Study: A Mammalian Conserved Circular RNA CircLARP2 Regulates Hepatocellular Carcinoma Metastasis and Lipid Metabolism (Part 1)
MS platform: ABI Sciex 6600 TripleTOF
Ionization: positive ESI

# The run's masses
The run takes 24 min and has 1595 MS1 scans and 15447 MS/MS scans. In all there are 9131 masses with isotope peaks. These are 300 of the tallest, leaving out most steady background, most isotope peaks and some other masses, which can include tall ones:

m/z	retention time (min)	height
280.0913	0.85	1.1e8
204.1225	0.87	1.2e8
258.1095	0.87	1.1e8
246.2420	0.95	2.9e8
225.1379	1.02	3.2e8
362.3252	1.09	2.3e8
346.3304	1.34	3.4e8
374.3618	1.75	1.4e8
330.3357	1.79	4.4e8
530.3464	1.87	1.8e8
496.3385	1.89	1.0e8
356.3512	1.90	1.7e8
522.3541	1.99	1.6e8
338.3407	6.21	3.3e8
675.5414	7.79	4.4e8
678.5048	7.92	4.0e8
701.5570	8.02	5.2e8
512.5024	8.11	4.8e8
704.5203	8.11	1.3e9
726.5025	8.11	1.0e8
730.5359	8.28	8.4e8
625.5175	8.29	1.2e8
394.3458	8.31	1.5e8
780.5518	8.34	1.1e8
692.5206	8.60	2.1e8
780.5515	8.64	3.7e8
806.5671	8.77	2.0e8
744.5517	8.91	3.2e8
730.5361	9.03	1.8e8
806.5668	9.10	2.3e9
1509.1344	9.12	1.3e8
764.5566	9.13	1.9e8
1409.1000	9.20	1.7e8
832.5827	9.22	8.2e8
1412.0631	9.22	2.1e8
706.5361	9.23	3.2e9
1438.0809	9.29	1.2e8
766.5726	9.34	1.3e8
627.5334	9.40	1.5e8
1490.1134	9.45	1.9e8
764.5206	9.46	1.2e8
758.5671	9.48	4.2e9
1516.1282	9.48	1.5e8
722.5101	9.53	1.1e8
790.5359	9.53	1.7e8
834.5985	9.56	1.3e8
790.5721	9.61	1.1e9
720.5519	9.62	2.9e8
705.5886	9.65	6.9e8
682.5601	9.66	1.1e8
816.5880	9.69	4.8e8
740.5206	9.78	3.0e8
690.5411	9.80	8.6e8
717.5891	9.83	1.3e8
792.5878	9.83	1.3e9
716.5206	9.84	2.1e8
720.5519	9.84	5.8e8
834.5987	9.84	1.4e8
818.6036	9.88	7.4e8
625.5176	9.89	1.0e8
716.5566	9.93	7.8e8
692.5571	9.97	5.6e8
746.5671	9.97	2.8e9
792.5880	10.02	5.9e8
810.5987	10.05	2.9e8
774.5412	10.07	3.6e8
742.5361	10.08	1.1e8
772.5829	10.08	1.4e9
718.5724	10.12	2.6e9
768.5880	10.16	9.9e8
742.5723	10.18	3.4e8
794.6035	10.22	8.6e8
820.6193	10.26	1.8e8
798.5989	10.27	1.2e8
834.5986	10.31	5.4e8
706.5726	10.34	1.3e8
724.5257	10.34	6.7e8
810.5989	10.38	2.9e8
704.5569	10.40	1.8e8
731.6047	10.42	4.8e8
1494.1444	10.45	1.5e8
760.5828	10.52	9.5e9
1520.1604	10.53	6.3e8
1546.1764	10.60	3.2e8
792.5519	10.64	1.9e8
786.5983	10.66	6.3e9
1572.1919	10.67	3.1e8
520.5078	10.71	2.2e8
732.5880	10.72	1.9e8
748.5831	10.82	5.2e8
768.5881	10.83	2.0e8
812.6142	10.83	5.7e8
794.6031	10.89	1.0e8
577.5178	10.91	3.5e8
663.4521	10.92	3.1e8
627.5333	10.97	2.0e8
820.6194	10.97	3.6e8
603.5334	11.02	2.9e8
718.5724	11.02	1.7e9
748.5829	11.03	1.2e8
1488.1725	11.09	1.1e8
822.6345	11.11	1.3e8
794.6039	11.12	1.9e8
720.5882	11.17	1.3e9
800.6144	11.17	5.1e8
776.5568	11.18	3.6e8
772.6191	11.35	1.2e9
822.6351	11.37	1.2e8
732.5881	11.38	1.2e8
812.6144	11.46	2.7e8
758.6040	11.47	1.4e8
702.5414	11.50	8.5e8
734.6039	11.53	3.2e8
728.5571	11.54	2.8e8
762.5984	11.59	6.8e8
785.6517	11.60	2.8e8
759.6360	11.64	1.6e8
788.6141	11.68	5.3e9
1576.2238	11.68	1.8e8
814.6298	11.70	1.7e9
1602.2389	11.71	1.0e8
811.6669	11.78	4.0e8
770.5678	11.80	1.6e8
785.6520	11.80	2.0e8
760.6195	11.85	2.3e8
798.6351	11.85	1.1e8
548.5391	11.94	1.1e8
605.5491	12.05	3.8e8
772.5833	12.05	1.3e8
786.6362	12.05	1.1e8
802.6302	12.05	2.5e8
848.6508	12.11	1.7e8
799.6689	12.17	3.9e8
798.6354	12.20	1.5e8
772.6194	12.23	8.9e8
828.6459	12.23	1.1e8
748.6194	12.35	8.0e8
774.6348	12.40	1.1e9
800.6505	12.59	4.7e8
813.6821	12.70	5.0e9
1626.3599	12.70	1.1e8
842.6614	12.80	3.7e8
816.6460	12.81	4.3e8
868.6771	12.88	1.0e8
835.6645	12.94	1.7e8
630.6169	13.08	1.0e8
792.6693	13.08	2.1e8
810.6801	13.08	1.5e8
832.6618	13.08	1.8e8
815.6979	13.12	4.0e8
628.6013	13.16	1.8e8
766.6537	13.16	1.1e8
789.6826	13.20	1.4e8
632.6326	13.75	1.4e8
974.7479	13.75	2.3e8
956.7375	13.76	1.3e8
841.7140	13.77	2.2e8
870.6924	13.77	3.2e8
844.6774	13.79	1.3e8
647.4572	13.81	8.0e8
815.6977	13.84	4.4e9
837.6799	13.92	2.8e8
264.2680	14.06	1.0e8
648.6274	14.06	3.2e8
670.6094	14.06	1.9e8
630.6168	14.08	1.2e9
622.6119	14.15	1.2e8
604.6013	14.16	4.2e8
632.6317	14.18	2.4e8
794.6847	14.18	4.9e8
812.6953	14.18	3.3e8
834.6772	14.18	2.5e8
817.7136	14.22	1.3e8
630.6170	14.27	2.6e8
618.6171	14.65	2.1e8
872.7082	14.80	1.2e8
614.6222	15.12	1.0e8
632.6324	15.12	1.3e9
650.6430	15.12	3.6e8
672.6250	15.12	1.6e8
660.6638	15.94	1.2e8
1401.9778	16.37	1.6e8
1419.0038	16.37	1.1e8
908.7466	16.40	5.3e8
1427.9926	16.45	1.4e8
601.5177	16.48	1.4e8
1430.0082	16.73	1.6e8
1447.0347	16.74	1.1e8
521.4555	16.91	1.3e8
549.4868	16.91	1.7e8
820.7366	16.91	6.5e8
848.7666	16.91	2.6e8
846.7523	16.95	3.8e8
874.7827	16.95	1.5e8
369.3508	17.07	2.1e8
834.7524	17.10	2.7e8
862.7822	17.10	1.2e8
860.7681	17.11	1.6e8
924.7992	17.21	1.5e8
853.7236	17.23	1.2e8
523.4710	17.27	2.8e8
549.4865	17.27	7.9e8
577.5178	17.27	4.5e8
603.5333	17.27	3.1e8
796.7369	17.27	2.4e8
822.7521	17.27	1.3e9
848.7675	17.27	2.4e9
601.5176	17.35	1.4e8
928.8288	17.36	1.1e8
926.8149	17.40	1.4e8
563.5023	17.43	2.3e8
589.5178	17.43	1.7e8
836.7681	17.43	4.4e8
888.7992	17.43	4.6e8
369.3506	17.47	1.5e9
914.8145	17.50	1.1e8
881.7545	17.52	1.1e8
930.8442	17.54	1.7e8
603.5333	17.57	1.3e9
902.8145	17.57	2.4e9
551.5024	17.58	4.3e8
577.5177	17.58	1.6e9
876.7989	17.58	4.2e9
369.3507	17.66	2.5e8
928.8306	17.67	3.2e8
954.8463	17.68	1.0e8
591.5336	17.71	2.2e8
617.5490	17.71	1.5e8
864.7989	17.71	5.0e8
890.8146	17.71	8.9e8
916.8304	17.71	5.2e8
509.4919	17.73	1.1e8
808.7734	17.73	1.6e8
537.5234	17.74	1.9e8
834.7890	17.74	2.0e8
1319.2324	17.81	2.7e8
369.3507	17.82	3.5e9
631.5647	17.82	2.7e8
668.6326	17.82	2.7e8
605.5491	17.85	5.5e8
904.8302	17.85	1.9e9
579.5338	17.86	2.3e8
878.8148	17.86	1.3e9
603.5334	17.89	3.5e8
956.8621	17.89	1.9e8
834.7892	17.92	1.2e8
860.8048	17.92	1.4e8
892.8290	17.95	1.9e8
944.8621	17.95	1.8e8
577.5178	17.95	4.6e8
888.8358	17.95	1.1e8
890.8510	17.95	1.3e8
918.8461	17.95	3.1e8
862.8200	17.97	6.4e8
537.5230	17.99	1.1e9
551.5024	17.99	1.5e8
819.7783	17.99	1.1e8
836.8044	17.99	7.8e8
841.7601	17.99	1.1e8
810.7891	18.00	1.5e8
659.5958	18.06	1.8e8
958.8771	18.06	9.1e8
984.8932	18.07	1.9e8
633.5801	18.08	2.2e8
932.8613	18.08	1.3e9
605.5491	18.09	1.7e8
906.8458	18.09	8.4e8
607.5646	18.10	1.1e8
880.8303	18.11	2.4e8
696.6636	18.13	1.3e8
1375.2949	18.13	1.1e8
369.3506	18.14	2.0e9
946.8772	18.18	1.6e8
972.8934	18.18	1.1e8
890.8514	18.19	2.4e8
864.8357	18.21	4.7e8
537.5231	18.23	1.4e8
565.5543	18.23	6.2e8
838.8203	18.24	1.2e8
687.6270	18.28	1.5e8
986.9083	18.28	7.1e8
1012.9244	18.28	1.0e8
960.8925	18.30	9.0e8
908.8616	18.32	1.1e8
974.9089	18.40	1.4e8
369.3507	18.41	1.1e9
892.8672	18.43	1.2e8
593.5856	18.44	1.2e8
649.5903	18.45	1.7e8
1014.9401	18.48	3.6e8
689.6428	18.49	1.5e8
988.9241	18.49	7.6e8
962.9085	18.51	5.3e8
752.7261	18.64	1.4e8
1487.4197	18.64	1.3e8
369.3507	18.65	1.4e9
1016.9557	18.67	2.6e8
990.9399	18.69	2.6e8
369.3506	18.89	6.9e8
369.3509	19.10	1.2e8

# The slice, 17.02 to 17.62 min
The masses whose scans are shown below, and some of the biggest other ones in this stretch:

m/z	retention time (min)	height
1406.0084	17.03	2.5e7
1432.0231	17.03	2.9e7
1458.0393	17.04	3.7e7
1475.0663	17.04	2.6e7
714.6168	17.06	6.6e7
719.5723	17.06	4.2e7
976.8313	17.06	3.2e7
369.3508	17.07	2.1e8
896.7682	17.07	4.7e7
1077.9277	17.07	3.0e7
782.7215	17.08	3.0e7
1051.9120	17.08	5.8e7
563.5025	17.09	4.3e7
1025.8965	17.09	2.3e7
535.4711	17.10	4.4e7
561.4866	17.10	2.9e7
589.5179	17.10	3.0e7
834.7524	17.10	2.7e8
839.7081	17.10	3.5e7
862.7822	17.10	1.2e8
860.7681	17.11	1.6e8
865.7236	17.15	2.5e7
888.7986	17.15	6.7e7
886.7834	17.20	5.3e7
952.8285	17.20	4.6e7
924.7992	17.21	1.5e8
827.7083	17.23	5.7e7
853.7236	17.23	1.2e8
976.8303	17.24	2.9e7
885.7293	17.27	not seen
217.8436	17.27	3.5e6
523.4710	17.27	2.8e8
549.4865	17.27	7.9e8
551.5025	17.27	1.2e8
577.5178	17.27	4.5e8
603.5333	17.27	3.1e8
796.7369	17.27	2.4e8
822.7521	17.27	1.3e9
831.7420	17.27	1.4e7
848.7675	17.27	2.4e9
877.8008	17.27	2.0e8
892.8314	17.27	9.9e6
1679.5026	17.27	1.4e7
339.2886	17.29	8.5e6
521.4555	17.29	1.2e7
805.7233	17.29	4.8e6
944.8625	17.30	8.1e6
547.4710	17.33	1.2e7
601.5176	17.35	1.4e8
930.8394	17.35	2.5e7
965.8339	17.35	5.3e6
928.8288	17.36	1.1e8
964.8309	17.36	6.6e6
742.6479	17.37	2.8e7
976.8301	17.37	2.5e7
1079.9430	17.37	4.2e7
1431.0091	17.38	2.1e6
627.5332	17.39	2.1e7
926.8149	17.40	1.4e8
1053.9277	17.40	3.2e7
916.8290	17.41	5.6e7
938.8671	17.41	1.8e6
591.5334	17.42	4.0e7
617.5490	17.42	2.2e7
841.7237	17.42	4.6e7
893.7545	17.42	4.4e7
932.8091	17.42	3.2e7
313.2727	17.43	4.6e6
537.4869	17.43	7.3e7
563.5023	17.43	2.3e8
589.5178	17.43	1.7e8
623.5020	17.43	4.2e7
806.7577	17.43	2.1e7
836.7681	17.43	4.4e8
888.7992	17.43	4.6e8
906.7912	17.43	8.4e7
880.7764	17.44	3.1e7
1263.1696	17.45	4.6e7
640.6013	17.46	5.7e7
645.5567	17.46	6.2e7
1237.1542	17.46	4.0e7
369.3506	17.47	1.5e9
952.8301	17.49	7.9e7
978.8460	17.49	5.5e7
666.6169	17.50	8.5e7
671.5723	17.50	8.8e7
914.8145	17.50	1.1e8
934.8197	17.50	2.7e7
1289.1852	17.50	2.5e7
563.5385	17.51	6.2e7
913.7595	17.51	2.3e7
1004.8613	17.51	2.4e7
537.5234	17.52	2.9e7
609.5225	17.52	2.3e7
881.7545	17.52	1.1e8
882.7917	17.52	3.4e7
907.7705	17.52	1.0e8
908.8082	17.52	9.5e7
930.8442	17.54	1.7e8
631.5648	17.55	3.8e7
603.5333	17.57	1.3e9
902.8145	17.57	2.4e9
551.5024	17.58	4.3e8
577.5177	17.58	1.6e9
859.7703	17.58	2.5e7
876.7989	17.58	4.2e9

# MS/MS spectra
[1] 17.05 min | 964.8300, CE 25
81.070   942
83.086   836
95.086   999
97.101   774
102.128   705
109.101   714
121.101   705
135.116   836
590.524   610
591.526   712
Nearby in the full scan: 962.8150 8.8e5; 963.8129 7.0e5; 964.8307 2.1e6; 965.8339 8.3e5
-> Ion formula C62H110NO6+; adduct and structure open. Confidence 1.00. Class: Glycerolipids.
Fragment ions: m/z 81.070 C6H9+; m/z 83.086 C6H11+; m/z 95.086 C7H11+; m/z 97.101 C7H13+; m/z 109.101 C8H13+; m/z 121.101 C9H13+; m/z 135.116 C10H15+

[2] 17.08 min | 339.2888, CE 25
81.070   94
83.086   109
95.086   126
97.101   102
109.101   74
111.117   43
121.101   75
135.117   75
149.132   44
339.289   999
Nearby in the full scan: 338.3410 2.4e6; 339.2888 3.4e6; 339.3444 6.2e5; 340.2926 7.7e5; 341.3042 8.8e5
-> Ion formula C21H39O3+; adduct and structure open. Confidence 1.00. Class: Glycerolipids. Possibly formed in the source.
Fragment ions: m/z 81.070 C6H9+; m/z 83.086 C6H11+; m/z 95.086 C7H11+; m/z 97.101 C7H13+; m/z 109.101 C8H13+; m/z 111.117 C8H15+; m/z 121.101 C9H13+; m/z 135.117 C10H15+; m/z 149.132 C11H17+; m/z 339.289 C21H39O3+ (precursor)

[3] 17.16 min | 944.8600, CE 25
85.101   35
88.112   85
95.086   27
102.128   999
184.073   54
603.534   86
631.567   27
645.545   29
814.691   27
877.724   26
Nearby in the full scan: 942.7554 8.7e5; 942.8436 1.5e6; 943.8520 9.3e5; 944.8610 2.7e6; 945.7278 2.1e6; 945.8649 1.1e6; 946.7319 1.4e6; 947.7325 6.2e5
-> Tentative composition C60H114NO6+. A better scan would help confirm this. Confidence 0.79.
Fragment ions: m/z 603.534 C39H71O4+

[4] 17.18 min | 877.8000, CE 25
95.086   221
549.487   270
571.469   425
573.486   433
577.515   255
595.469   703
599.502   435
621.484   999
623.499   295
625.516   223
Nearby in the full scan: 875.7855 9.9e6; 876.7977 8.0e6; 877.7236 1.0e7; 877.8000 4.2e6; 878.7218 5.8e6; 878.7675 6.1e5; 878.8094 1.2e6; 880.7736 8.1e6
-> By mass alone: 95.086 C7H11+. The spectrum may be mixed.

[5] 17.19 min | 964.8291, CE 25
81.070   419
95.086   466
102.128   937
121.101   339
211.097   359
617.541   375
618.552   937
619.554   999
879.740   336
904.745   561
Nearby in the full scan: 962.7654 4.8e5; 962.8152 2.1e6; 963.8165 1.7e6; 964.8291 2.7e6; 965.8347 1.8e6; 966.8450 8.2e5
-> Tentative composition C62H110NO6+. Confidence 0.76.
Fragment ions: m/z 81.070 C6H9+; m/z 95.086 C7H11+; m/z 121.101 C9H13+; m/z 211.097 C11H15O4+; m/z 619.554 C39H73NO4+•

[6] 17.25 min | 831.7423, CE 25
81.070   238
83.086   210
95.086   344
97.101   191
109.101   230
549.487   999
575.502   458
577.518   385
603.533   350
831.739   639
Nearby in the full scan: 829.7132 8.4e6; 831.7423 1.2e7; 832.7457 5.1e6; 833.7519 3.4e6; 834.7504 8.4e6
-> By mass alone: 109.101 C8H13+, 97.101 C7H13+, 95.086 C7H11+, 83.086 C6H11+, 81.070 C6H9+.

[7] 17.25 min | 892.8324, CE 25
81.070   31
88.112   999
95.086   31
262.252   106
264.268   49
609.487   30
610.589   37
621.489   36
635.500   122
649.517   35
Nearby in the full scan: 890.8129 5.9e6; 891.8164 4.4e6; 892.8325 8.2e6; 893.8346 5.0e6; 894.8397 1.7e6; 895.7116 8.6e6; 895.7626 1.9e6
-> Tentative composition C56H110NO6+. Confidence 0.90. Class: Glycerolipids.
Fragment ions: m/z 262.252 C18H32N+; m/z 264.268 C18H34N+

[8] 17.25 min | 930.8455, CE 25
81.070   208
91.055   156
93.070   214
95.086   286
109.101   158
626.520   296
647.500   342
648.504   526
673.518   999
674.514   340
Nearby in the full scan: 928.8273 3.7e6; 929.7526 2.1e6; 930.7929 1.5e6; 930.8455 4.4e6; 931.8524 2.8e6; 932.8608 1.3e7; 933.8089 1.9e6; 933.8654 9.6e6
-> Tentative composition C59H112NO6+.

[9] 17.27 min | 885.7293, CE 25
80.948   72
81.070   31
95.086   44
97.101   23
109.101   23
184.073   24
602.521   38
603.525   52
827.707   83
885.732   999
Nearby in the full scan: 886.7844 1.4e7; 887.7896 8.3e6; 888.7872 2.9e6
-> Tentative composition C57H98NaO5+. Another ion of the same compound would help confirm this.

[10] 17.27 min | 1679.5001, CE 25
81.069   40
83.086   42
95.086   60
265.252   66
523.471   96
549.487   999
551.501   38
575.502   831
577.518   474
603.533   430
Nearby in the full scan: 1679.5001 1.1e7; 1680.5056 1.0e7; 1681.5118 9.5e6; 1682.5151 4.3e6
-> Ion formula C106H200NO12+; adduct and structure open. Another ion of the same compound would help confirm this. Some main peaks are unassigned, so the spectrum may be mixed.

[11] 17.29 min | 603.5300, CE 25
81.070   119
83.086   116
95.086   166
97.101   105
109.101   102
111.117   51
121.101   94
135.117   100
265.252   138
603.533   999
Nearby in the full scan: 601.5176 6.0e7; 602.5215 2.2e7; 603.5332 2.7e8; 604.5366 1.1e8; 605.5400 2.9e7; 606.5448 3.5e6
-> By mass alone: 135.117 C10H15+, 121.101 C9H13+, 111.117 C8H15+, 109.101 C8H13+, 97.101 C7H13+, 95.086 C7H11+, 83.086 C6H11+, 81.070 C6H9+.

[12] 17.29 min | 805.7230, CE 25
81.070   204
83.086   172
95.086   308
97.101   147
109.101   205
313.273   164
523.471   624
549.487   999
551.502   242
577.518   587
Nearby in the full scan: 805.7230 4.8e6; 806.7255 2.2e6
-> By mass alone: 109.101 C8H13+, 97.101 C7H13+, 95.086 C7H11+, 83.086 C6H11+, 81.070 C6H9+.

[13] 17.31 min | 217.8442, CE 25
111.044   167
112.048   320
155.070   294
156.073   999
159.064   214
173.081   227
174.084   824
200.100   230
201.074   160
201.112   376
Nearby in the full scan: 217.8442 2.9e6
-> Unassigned.

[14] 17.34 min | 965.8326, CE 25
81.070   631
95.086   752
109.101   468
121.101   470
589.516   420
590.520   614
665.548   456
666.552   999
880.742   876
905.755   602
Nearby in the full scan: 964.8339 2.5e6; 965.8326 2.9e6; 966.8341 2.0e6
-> Ion formula C62H110NO6+; adduct and structure open. The selected precursor is its M+1 isotope peak.

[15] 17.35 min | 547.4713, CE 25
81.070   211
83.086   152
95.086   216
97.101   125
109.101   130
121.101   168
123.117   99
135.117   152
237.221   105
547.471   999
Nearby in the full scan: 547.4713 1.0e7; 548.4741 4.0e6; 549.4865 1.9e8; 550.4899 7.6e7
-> Ion formula C35H63O4+; adduct and structure open. Confidence 0.99. Class: Glycerolipids.
Fragment ions: m/z 81.070 C6H9+; m/z 83.086 C6H11+; m/z 95.086 C7H11+; m/z 97.101 C7H13+; m/z 109.101 C8H13+; m/z 121.101 C9H13+; m/z 123.117 C9H15+; m/z 135.117 C10H15+; m/z 237.221 C16H29O+; m/z 547.471 C35H63O4+ (precursor)

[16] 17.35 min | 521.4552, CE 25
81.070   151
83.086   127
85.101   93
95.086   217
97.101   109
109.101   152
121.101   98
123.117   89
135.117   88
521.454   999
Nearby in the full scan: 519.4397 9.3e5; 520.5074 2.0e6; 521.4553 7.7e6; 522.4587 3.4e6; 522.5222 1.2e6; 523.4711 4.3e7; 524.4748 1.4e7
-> Ion formula C33H61O4+; adduct and structure open. Confidence 1.00. Class: Glycerolipids.
Fragment ions: m/z 81.070 C6H9+; m/z 83.086 C6H11+; m/z 85.101 C6H13+; m/z 95.086 C7H11+; m/z 97.101 C7H13+; m/z 109.101 C8H13+; m/z 121.101 C9H13+; m/z 123.117 C9H15+; m/z 135.117 C10H15+; m/z 521.454 C33H61O4+ (precursor)

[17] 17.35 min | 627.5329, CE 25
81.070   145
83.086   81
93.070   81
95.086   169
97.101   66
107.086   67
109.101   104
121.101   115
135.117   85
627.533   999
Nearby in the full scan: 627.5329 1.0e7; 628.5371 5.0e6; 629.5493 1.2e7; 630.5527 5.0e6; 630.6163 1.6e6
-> Ion formula C41H71O4+; adduct and structure open. Confidence 0.99. Class: Glycerolipids.
Fragment ions: m/z 81.070 C6H9+; m/z 83.086 C6H11+; m/z 93.070 C7H9+; m/z 95.086 C7H11+; m/z 97.101 C7H13+; m/z 107.086 C8H11+; m/z 109.101 C8H13+; m/z 121.101 C9H13+; m/z 135.117 C10H15+; m/z 627.533 C41H71O4+ (precursor)

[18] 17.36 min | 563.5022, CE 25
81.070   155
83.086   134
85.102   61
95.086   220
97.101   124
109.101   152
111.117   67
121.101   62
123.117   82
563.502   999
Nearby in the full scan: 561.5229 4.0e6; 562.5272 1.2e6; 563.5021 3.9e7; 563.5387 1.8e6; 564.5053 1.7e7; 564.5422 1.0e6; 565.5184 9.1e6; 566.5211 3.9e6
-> Ion formula C36H67O4+; adduct and structure open. Confidence 0.99.
Fragment ions: m/z 81.070 C6H9+; m/z 83.086 C6H11+; m/z 85.102 C6H13+; m/z 95.086 C7H11+; m/z 97.101 C7H13+; m/z 109.101 C8H13+; m/z 111.117 C8H15+; m/z 121.101 C9H13+; m/z 123.117 C9H15+; m/z 563.502 C36H67O4+ (precursor)

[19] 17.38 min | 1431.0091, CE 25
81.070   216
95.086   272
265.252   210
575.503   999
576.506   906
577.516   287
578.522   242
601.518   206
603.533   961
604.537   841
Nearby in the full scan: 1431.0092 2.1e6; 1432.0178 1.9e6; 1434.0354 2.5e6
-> Ion formula C79H147O17P2+; adduct and structure open. The selected precursor is its M+1 isotope peak.

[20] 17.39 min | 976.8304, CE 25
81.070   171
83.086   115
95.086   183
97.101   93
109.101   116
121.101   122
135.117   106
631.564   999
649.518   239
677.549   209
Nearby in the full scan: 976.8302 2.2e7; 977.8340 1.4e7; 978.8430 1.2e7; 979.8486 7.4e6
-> Tentative composition C63H110NO6+.
Fragment ions: m/z 81.070 C6H9+; m/z 83.086 C6H11+; m/z 95.086 C7H11+; m/z 97.101 C7H13+; m/z 109.101 C8H13+; m/z 121.101 C9H13+; m/z 135.117 C10H15+; m/z 631.564 C41H75O4+; m/z 649.518 C43H69O4+

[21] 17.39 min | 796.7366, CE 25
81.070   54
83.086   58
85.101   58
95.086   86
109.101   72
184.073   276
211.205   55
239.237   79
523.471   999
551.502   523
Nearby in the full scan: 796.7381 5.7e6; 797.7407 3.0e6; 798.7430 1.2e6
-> triacylglycerol; TG 46:0; C49H94O6; [M+NH4]+.
Fragment ions: m/z 81.070 C6H9+; m/z 83.086 C6H11+; m/z 85.101 C6H13+; m/z 95.086 C7H11+; m/z 109.101 C8H13+; m/z 239.237 C16H31O+; m/z 523.471 C33H63O4+

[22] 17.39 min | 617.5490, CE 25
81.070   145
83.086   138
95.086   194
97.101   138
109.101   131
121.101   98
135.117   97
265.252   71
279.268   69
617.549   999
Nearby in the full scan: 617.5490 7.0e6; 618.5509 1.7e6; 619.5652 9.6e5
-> Ion formula C40H73O4+; adduct and structure open. Confidence 0.99.
Fragment ions: m/z 81.070 C6H9+; m/z 83.086 C6H11+; m/z 95.086 C7H11+; m/z 97.101 C7H13+; m/z 109.101 C8H13+; m/z 121.101 C9H13+; m/z 135.117 C10H15+; m/z 265.252 C18H33O+; m/z 279.268 C19H35O+; m/z 617.549 C40H73O4+ (precursor)

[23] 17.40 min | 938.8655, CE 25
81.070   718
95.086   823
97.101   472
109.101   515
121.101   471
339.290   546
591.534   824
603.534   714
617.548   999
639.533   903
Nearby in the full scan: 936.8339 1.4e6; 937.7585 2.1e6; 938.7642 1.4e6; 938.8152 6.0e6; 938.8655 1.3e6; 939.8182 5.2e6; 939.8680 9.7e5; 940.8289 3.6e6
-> By mass alone: 121.101 C9H13+, 109.101 C8H13+, 97.101 C7H13+, 95.086 C7H11+, 81.070 C6H9+. The spectrum may be mixed.

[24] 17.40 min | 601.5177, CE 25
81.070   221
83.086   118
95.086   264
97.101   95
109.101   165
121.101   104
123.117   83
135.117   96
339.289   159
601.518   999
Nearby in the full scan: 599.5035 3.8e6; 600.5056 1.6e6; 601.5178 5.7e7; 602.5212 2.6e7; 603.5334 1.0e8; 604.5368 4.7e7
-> Ion formula C39H69O4+; adduct and structure open. Confidence 1.00. Class: Glycerolipids.
Fragment ions: m/z 81.070 C6H9+; m/z 83.086 C6H11+; m/z 95.086 C7H11+; m/z 97.101 C7H13+; m/z 109.101 C8H13+; m/z 121.101 C9H13+; m/z 123.117 C9H15+; m/z 135.117 C10H15+; m/z 339.289 C21H39O3+; m/z 601.518 C39H69O4+ (precursor)

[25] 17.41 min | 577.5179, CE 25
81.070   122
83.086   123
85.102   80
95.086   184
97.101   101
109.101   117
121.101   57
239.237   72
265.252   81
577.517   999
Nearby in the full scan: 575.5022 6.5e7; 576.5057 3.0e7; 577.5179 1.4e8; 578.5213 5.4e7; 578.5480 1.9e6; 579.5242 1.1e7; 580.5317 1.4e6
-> Ion formula C37H69O4+; adduct and structure open. Confidence 1.00. Class: Glycerolipids.
Fragment ions: m/z 81.070 C6H9+; m/z 83.086 C6H11+; m/z 85.102 C6H13+; m/z 95.086 C7H11+; m/z 97.101 C7H13+; m/z 109.101 C8H13+; m/z 121.101 C9H13+; m/z 239.237 C16H31O+; m/z 265.252 C18H33O+; m/z 577.517 C37H69O4+ (precursor)

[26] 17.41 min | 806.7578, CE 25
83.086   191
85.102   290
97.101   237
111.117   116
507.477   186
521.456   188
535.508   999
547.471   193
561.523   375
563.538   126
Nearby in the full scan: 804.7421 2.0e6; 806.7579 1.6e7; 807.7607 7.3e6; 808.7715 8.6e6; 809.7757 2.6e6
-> [M+NH4]+ of C51H96O5. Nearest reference: TG O-48:2; the fit is partial.
Fragment ions: m/z 83.086 C6H11+; m/z 85.102 C6H13+; m/z 97.101 C7H13+; m/z 111.117 C8H15+; m/z 507.477 C33H63O3+; m/z 535.508 C35H67O3+; m/z 561.523 C37H69O3+; m/z 563.538 C37H71O3+

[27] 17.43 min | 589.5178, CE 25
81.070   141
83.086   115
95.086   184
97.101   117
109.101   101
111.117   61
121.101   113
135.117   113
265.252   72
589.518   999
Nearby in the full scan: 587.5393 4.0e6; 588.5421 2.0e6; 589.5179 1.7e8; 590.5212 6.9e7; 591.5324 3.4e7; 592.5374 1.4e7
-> Ion formula C38H69O4+; adduct and structure open. Confidence 0.99. Class: Glycerolipids.
Fragment ions: m/z 81.070 C6H9+; m/z 83.086 C6H11+; m/z 95.086 C7H11+; m/z 97.101 C7H13+; m/z 109.101 C8H13+; m/z 111.117 C8H15+; m/z 121.101 C9H13+; m/z 135.117 C10H15+; m/z 265.252 C18H33O+; m/z 589.518 C38H69O4+ (precursor)

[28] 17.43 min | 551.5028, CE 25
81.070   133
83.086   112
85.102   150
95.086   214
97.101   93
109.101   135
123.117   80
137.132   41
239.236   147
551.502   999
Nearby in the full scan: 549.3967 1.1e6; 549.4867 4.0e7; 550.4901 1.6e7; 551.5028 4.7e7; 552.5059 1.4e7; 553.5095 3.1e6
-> Ion formula C35H67O4+; adduct and structure open. Confidence 1.00.
Fragment ions: m/z 81.070 C6H9+; m/z 83.086 C6H11+; m/z 85.102 C6H13+; m/z 95.086 C7H11+; m/z 97.101 C7H13+; m/z 109.101 C8H13+; m/z 123.117 C9H15+; m/z 137.132 C10H17+; m/z 239.236 C16H31O+; m/z 551.502 C35H67O4+ (precursor)

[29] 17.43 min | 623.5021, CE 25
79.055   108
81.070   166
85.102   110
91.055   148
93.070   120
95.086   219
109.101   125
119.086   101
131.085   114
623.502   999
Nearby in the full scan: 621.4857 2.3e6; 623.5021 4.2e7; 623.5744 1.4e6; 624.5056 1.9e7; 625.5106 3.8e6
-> Ion formula C41H67O4+; adduct and structure open. Confidence 0.98.
Fragment ions: m/z 79.055 C6H7+; m/z 81.070 C6H9+; m/z 85.102 C6H13+; m/z 91.055 C7H7+; m/z 93.070 C7H9+; m/z 95.086 C7H11+; m/z 109.101 C8H13+; m/z 119.086 C9H11+; m/z 131.085 C10H11+; m/z 623.502 C41H67O4+ (precursor)

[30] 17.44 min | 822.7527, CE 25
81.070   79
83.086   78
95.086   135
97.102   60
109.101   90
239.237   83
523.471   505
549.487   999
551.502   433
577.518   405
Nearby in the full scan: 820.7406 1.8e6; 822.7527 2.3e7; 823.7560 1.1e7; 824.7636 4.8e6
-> triacylglycerol; TG 48:1; C51H96O6; [M+NH4]+. Only the total of carbons and double bonds is known.
Fragment ions: m/z 81.070 C6H9+; m/z 83.086 C6H11+; m/z 95.086 C7H11+; m/z 97.102 C7H13+; m/z 109.101 C8H13+; m/z 239.237 C16H31O+; m/z 523.471 C33H63O4+; m/z 549.487 C35H65O4+; m/z 551.502 C35H67O4+; m/z 577.518 C37H69O4+

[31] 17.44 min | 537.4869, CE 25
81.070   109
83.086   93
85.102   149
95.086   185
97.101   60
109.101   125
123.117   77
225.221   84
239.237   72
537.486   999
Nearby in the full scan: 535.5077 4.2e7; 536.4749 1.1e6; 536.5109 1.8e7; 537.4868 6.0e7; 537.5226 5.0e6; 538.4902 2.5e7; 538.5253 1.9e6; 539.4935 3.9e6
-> Level 4: C34H65O4+.
Fragment ions: m/z 81.070 C6H9+; m/z 83.086 C6H11+; m/z 85.102 C6H13+; m/z 95.086 C7H11+; m/z 97.101 C7H13+; m/z 109.101 C8H13+; m/z 123.117 C9H15+; m/z 225.221 C15H29O+; m/z 239.237 C16H31O+; m/z 537.486 C34H65O4+ (precursor)

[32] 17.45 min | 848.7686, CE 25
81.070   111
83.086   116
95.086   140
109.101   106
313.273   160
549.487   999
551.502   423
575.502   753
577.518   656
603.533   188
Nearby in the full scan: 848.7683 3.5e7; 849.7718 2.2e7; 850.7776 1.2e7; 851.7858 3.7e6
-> Level 3: TG 50:2 | C53H98O6 | [M+NH4]+.
Fragment ions: m/z 81.070 C6H9+; m/z 83.086 C6H11+; m/z 95.086 C7H11+; m/z 109.101 C8H13+; m/z 313.273 C19H37O3+; m/z 549.487 C35H65O4+; m/z 551.502 C35H67O4+; m/z 575.502 C37H67O4+; m/z 577.518 C37H69O4+

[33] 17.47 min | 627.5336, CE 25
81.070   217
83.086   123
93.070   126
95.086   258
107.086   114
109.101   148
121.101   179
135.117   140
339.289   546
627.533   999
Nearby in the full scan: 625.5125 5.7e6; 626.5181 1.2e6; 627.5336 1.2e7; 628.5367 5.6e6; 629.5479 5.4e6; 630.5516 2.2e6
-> Ion formula C41H71O4+; adduct and structure open. Confidence 0.98. Class: Glycerolipids.
Fragment ions: m/z 81.070 C6H9+; m/z 83.086 C6H11+; m/z 93.070 C7H9+; m/z 95.086 C7H11+; m/z 107.086 C8H11+; m/z 109.101 C8H13+; m/z 121.101 C9H13+; m/z 135.117 C10H15+; m/z 339.289 C21H39O3+; m/z 627.533 C41H71O4+ (precursor)

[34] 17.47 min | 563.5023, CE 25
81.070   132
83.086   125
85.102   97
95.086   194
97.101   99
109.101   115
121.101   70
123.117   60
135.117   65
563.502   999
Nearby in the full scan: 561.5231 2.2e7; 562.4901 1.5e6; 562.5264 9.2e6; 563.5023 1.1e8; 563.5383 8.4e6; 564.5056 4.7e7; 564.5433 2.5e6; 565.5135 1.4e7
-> Ion formula C36H67O4+; adduct and structure open. Confidence 0.99. Class: Glycerolipids.
Fragment ions: m/z 81.070 C6H9+; m/z 83.086 C6H11+; m/z 85.102 C6H13+; m/z 95.086 C7H11+; m/z 97.101 C7H13+; m/z 109.101 C8H13+; m/z 121.101 C9H13+; m/z 123.117 C9H15+; m/z 135.117 C10H15+; m/z 563.502 C36H67O4+ (precursor)

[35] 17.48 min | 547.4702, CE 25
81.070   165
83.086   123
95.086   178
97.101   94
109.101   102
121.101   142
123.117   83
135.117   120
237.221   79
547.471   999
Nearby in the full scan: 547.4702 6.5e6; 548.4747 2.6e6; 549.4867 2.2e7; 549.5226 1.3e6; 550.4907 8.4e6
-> Ion formula C35H63O4+; adduct and structure open. Confidence 0.99. Class: Glycerolipids.
Fragment ions: m/z 81.070 C6H9+; m/z 83.086 C6H11+; m/z 95.086 C7H11+; m/z 97.101 C7H13+; m/z 109.101 C8H13+; m/z 121.101 C9H13+; m/z 123.117 C9H15+; m/z 135.117 C10H15+; m/z 237.221 C16H29O+; m/z 547.471 C35H63O4+ (precursor)

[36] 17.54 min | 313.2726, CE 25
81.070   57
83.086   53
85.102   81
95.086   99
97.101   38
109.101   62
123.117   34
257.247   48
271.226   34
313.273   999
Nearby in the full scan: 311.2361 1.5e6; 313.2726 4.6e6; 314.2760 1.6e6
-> Ion formula C19H37O3+; adduct and structure open. Possibly formed in the source. Confidence 1.00.
Fragment ions: m/z 81.070 C6H9+; m/z 83.086 C6H11+; m/z 85.102 C6H13+; m/z 95.086 C7H11+; m/z 97.101 C7H13+; m/z 109.101 C8H13+; m/z 123.117 C9H15+; m/z 257.247 C16H33O2+ loss of C3H4O; m/z 313.273 C19H37O3+ (precursor)

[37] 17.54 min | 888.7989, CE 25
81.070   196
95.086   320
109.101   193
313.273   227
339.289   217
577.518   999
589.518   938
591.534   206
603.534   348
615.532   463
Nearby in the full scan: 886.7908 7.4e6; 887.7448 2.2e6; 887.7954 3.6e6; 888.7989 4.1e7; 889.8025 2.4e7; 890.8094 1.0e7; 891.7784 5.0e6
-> triacylglycerol; TG 53:3; C56H102O6; [M+NH4]+.
Fragment ions: m/z 81.070 C6H9+; m/z 95.086 C7H11+; m/z 109.101 C8H13+; m/z 339.289 C21H39O3+; m/z 577.518 C37H69O4+; m/z 589.518 C38H69O4+; m/z 591.534 C38H71O4+; m/z 603.534 C39H71O4+

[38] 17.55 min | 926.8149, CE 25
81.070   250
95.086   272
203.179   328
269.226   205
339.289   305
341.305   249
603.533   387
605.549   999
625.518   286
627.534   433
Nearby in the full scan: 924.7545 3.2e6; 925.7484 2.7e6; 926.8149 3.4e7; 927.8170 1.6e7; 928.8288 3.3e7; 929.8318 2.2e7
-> Ion C59H108NO6+, likely [M+NH4]+ of C59H104O6; structure open. Confidence 0.97.
Fragment ions: m/z 81.070 C6H9+; m/z 95.086 C7H11+; m/z 203.179 C15H23+; m/z 269.226 C20H29+; m/z 339.289 C21H39O3+; m/z 341.305 C21H41O3+; m/z 603.533 C39H71O4+; m/z 605.549 C39H73O4+; m/z 625.518 C41H69O4+; m/z 627.534 C41H71O4+

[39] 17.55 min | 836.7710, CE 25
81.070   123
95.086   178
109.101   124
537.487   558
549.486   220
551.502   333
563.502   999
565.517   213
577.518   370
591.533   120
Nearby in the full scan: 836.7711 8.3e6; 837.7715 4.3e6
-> [M+NH4]+ of TG 49:1, C52H98O6 (rule-based lipid annotation).
Fragment ions: m/z 81.070 C6H9+; m/z 95.086 C7H11+; m/z 109.101 C8H13+; m/z 537.487 C34H65O4+; m/z 549.486 C35H65O4+; m/z 563.502 C36H67O4+; m/z 577.518 C37H69O4+; m/z 591.533 C38H71O4+

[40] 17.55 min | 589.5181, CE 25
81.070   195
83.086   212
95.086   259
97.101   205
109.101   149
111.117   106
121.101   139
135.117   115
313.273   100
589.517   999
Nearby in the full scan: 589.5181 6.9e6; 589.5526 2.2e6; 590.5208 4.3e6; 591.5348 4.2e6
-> Appears at about the same time as scan 37, which has this ion among its fragments, so it may be a piece broken off in the ion source. From this scan alone: Ion formula C38H69O4+; adduct and structure open. Confidence 0.99. Class: Glycerolipids.
Fragment ions: m/z 81.070 C6H9+; m/z 83.086 C6H11+; m/z 95.086 C7H11+; m/z 97.101 C7H13+; m/z 109.101 C8H13+; m/z 111.117 C8H15+; m/z 121.101 C9H13+; m/z 135.117 C10H15+; m/z 313.273 C19H37O3+; m/z 589.517 C38H69O4+ (precursor)

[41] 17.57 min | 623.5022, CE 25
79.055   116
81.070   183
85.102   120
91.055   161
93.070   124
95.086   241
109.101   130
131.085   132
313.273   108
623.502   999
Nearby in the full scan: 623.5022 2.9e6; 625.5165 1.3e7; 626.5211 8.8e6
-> Ion C41H67O4+, likely [M+H-H2O]+ of C41H68O5; structure open. Confidence 0.94. Class: Glycerolipids.
Fragment ions: m/z 79.055 C6H7+; m/z 81.070 C6H9+; m/z 85.102 C6H13+; m/z 91.055 C7H7+; m/z 93.070 C7H9+; m/z 95.086 C7H11+; m/z 109.101 C8H13+; m/z 131.085 C10H11+; m/z 313.273 C19H37O3+; m/z 623.502 C41H67O4+ (precursor)

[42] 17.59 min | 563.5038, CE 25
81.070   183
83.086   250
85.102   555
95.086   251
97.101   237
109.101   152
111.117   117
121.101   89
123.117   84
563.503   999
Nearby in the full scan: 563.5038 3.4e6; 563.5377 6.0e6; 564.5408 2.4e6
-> Comes out with scan 39, whose fragments include this mass, so it may be a piece formed before the scan. Without that clue: Ion C36H67O4+, likely [M+H-H2O]+ of C36H68O5; structure open. Confidence 0.93. Class: Glycerolipids.
Fragment ions: m/z 81.070 C6H9+; m/z 83.086 C6H11+; m/z 85.102 C6H13+; m/z 95.086 C7H11+; m/z 97.101 C7H13+; m/z 109.101 C8H13+; m/z 111.117 C8H15+; m/z 121.101 C9H13+; m/z 123.117 C9H15+; m/z 563.503 C36H67O4+ (precursor)

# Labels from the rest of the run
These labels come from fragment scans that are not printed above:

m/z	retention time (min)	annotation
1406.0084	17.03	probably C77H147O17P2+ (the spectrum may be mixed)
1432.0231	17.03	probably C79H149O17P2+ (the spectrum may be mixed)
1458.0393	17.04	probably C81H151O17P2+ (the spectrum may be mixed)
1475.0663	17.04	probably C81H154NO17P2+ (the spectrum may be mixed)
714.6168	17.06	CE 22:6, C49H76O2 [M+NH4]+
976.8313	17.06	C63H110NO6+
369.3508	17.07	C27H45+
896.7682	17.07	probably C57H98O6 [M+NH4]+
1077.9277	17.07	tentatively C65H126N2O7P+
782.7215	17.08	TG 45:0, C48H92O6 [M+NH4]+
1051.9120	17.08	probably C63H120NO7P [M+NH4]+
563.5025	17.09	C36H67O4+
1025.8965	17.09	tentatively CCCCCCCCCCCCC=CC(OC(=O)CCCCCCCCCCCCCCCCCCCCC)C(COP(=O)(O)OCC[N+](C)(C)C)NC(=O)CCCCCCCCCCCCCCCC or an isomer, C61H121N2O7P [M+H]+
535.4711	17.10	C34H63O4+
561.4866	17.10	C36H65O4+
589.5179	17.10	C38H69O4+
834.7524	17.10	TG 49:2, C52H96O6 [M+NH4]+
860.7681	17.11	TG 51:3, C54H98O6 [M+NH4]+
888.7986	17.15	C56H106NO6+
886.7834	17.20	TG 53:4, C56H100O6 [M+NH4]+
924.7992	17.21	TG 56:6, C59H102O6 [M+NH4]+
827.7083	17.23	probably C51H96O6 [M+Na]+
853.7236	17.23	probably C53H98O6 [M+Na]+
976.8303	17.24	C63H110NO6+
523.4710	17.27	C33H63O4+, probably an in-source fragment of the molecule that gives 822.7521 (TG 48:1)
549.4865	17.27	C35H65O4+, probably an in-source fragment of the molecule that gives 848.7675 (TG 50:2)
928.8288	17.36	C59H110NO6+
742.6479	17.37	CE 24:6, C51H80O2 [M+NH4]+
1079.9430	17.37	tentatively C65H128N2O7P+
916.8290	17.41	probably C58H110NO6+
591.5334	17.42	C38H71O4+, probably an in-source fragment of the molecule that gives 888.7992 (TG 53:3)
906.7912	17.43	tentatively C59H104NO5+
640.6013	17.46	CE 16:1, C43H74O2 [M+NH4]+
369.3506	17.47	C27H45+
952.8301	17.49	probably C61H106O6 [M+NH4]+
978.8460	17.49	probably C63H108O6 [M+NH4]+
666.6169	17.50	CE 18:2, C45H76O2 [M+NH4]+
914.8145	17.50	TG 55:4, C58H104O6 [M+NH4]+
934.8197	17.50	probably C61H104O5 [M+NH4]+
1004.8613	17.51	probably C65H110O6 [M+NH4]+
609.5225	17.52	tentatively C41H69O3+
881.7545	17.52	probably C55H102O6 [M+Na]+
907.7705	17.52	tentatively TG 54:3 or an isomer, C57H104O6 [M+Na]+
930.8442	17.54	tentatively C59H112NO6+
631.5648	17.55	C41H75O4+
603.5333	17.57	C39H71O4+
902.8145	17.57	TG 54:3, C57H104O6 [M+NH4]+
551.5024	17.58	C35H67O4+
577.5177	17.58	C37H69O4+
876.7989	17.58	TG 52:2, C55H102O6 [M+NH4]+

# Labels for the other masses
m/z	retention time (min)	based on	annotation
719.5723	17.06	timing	probably [M+Na]+ of the molecule that gives 714.6168 (CE 22:6)
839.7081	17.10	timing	probably [M+Na]+ of the molecule that gives 834.7524 (TG 49:2)
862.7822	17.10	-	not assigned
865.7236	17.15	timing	probably [M+Na]+ of the molecule that gives 860.7681 (TG 51:3)
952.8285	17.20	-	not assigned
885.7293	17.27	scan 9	tentatively C57H98NaO5+ (not in the survey scan, so doubtful)
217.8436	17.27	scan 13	not assigned
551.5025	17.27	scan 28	C35H67O4+
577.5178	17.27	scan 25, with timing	C37H69O4+, probably an in-source fragment of the molecule that gives 848.7675 (TG 50:2)
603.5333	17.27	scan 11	not assigned
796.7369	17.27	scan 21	TG 46:0, C49H94O6 [M+NH4]+
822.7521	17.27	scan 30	TG 48:1, C51H96O6 [M+NH4]+
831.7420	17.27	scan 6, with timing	probably [M+H]+ of the molecule that gives 848.7675 (TG 50:2)
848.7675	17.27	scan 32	TG 50:2, C53H98O6 [M+NH4]+
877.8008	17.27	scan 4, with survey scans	probably an isotope peak of 874.7831
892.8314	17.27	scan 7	tentatively C56H110NO6+
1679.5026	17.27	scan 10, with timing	probably [2M+NH4]+ of the molecule that gives 848.7675 (TG 50:2)
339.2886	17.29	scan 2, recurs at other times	C21H39O3+ (perhaps background, or a peak's tail)
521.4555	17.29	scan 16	C33H61O4+
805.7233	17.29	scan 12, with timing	probably [M+H]+ of the molecule that gives 822.7521 (TG 48:1)
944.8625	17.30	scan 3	tentatively C60H114NO6+
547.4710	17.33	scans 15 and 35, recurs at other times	C35H63O4+ (perhaps background, or a peak's tail)
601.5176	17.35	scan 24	C39H69O4+
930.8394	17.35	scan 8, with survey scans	probably an isotope peak of 928.8288, and not the ion that its scan alone suggests
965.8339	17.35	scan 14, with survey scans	probably an isotope peak of 964.8309
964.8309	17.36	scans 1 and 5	C62H110NO6+
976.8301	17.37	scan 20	tentatively C63H110NO6+
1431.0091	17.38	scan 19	perhaps an isotope peak of C79H147O17P2+
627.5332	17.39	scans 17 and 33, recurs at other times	C41H71O4+ (perhaps background, or a peak's tail)
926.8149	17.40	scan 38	probably C59H104O6 [M+NH4]+
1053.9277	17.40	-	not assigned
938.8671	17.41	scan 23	not assigned
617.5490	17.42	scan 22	C40H73O4+
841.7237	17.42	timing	probably [M+Na]+ of the molecule that gives 836.7681 (TG 49:1)
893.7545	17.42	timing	probably [M+Na]+ of the molecule that gives 888.7992 (TG 53:3)
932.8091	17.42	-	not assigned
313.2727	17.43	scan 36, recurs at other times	C19H37O3+ (perhaps background, or a peak's tail)
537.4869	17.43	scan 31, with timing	C34H65O4+, probably an in-source fragment of the molecule that gives 836.7681 (TG 49:1)
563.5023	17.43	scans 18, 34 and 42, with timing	C36H67O4+, probably an in-source fragment of the molecule that gives 836.7681 (TG 49:1)
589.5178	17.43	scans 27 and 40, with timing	C38H69O4+, probably an in-source fragment of the molecule that gives 888.7992 (TG 53:3)
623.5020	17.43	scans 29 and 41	probably C41H68O5 [M+H-H2O]+
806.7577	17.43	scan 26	tentatively TG O-48:2 or an isomer, C51H96O5 [M+NH4]+
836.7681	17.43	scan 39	TG 49:1, C52H98O6 [M+NH4]+
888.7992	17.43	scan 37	TG 53:3, C56H102O6 [M+NH4]+
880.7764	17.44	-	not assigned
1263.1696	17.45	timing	probably [2M+NH4]+ of the molecule that gives 640.6013 (CE 16:1)
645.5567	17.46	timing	probably [M+Na]+ of the molecule that gives 640.6013 (CE 16:1)
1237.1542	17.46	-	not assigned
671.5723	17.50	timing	probably [M+Na]+ of the molecule that gives 666.6169 (CE 18:2)
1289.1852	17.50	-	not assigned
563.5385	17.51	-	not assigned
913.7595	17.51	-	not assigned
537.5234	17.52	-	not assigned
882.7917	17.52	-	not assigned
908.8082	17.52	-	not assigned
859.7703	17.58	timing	probably [M+H]+ of the molecule that gives 876.7989 (TG 52:2)

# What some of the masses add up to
- At 17.06 min, 2 masses probably come from one molecule, CE 22:6 (C49H76O2): 714.6168 [M+NH4]+ and 719.5723 [M+Na]+.
- At 17.10 min, 2 masses probably come from one molecule, TG 49:2 (C52H96O6): 834.7524 [M+NH4]+ and 839.7081 [M+Na]+.
- At 17.11 min, 2 masses probably come from one molecule, TG 51:3 (C54H98O6): 860.7681 [M+NH4]+ and 865.7236 [M+Na]+.
- At 17.27 min, 5 masses probably come from one molecule, TG 50:2 (C53H98O6): 848.7675 [M+NH4]+, 831.7420 [M+H]+, 1679.5026 [2M+NH4]+, 549.4865 fragment and 577.5178 fragment.
- At 17.27 min, 3 masses probably come from one molecule, TG 48:1 (C51H96O6): 822.7521 [M+NH4]+, 805.7233 [M+H]+ and 523.4710 fragment.
- At 17.43 min, 4 masses probably come from one molecule, TG 53:3 (C56H102O6): 888.7992 [M+NH4]+, 893.7545 [M+Na]+, 589.5178 fragment and 591.5334 fragment.
- At 17.43 min, 4 masses probably come from one molecule, TG 49:1 (C52H98O6): 836.7681 [M+NH4]+, 841.7237 [M+Na]+, 537.4869 fragment and 563.5023 fragment.
- At 17.46 min, 3 masses probably come from one molecule, CE 16:1 (C43H74O2): 640.6013 [M+NH4]+, 645.5567 [M+Na]+ and 1263.1696 [2M+NH4]+.
- At 17.50 min, 2 masses probably come from one molecule, CE 18:2 (C45H76O2): 666.6169 [M+NH4]+ and 671.5723 [M+Na]+.
- At 17.58 min, 2 masses probably come from one molecule, TG 52:2 (C55H102O6): 876.7989 [M+NH4]+ and 859.7703 [M+H]+.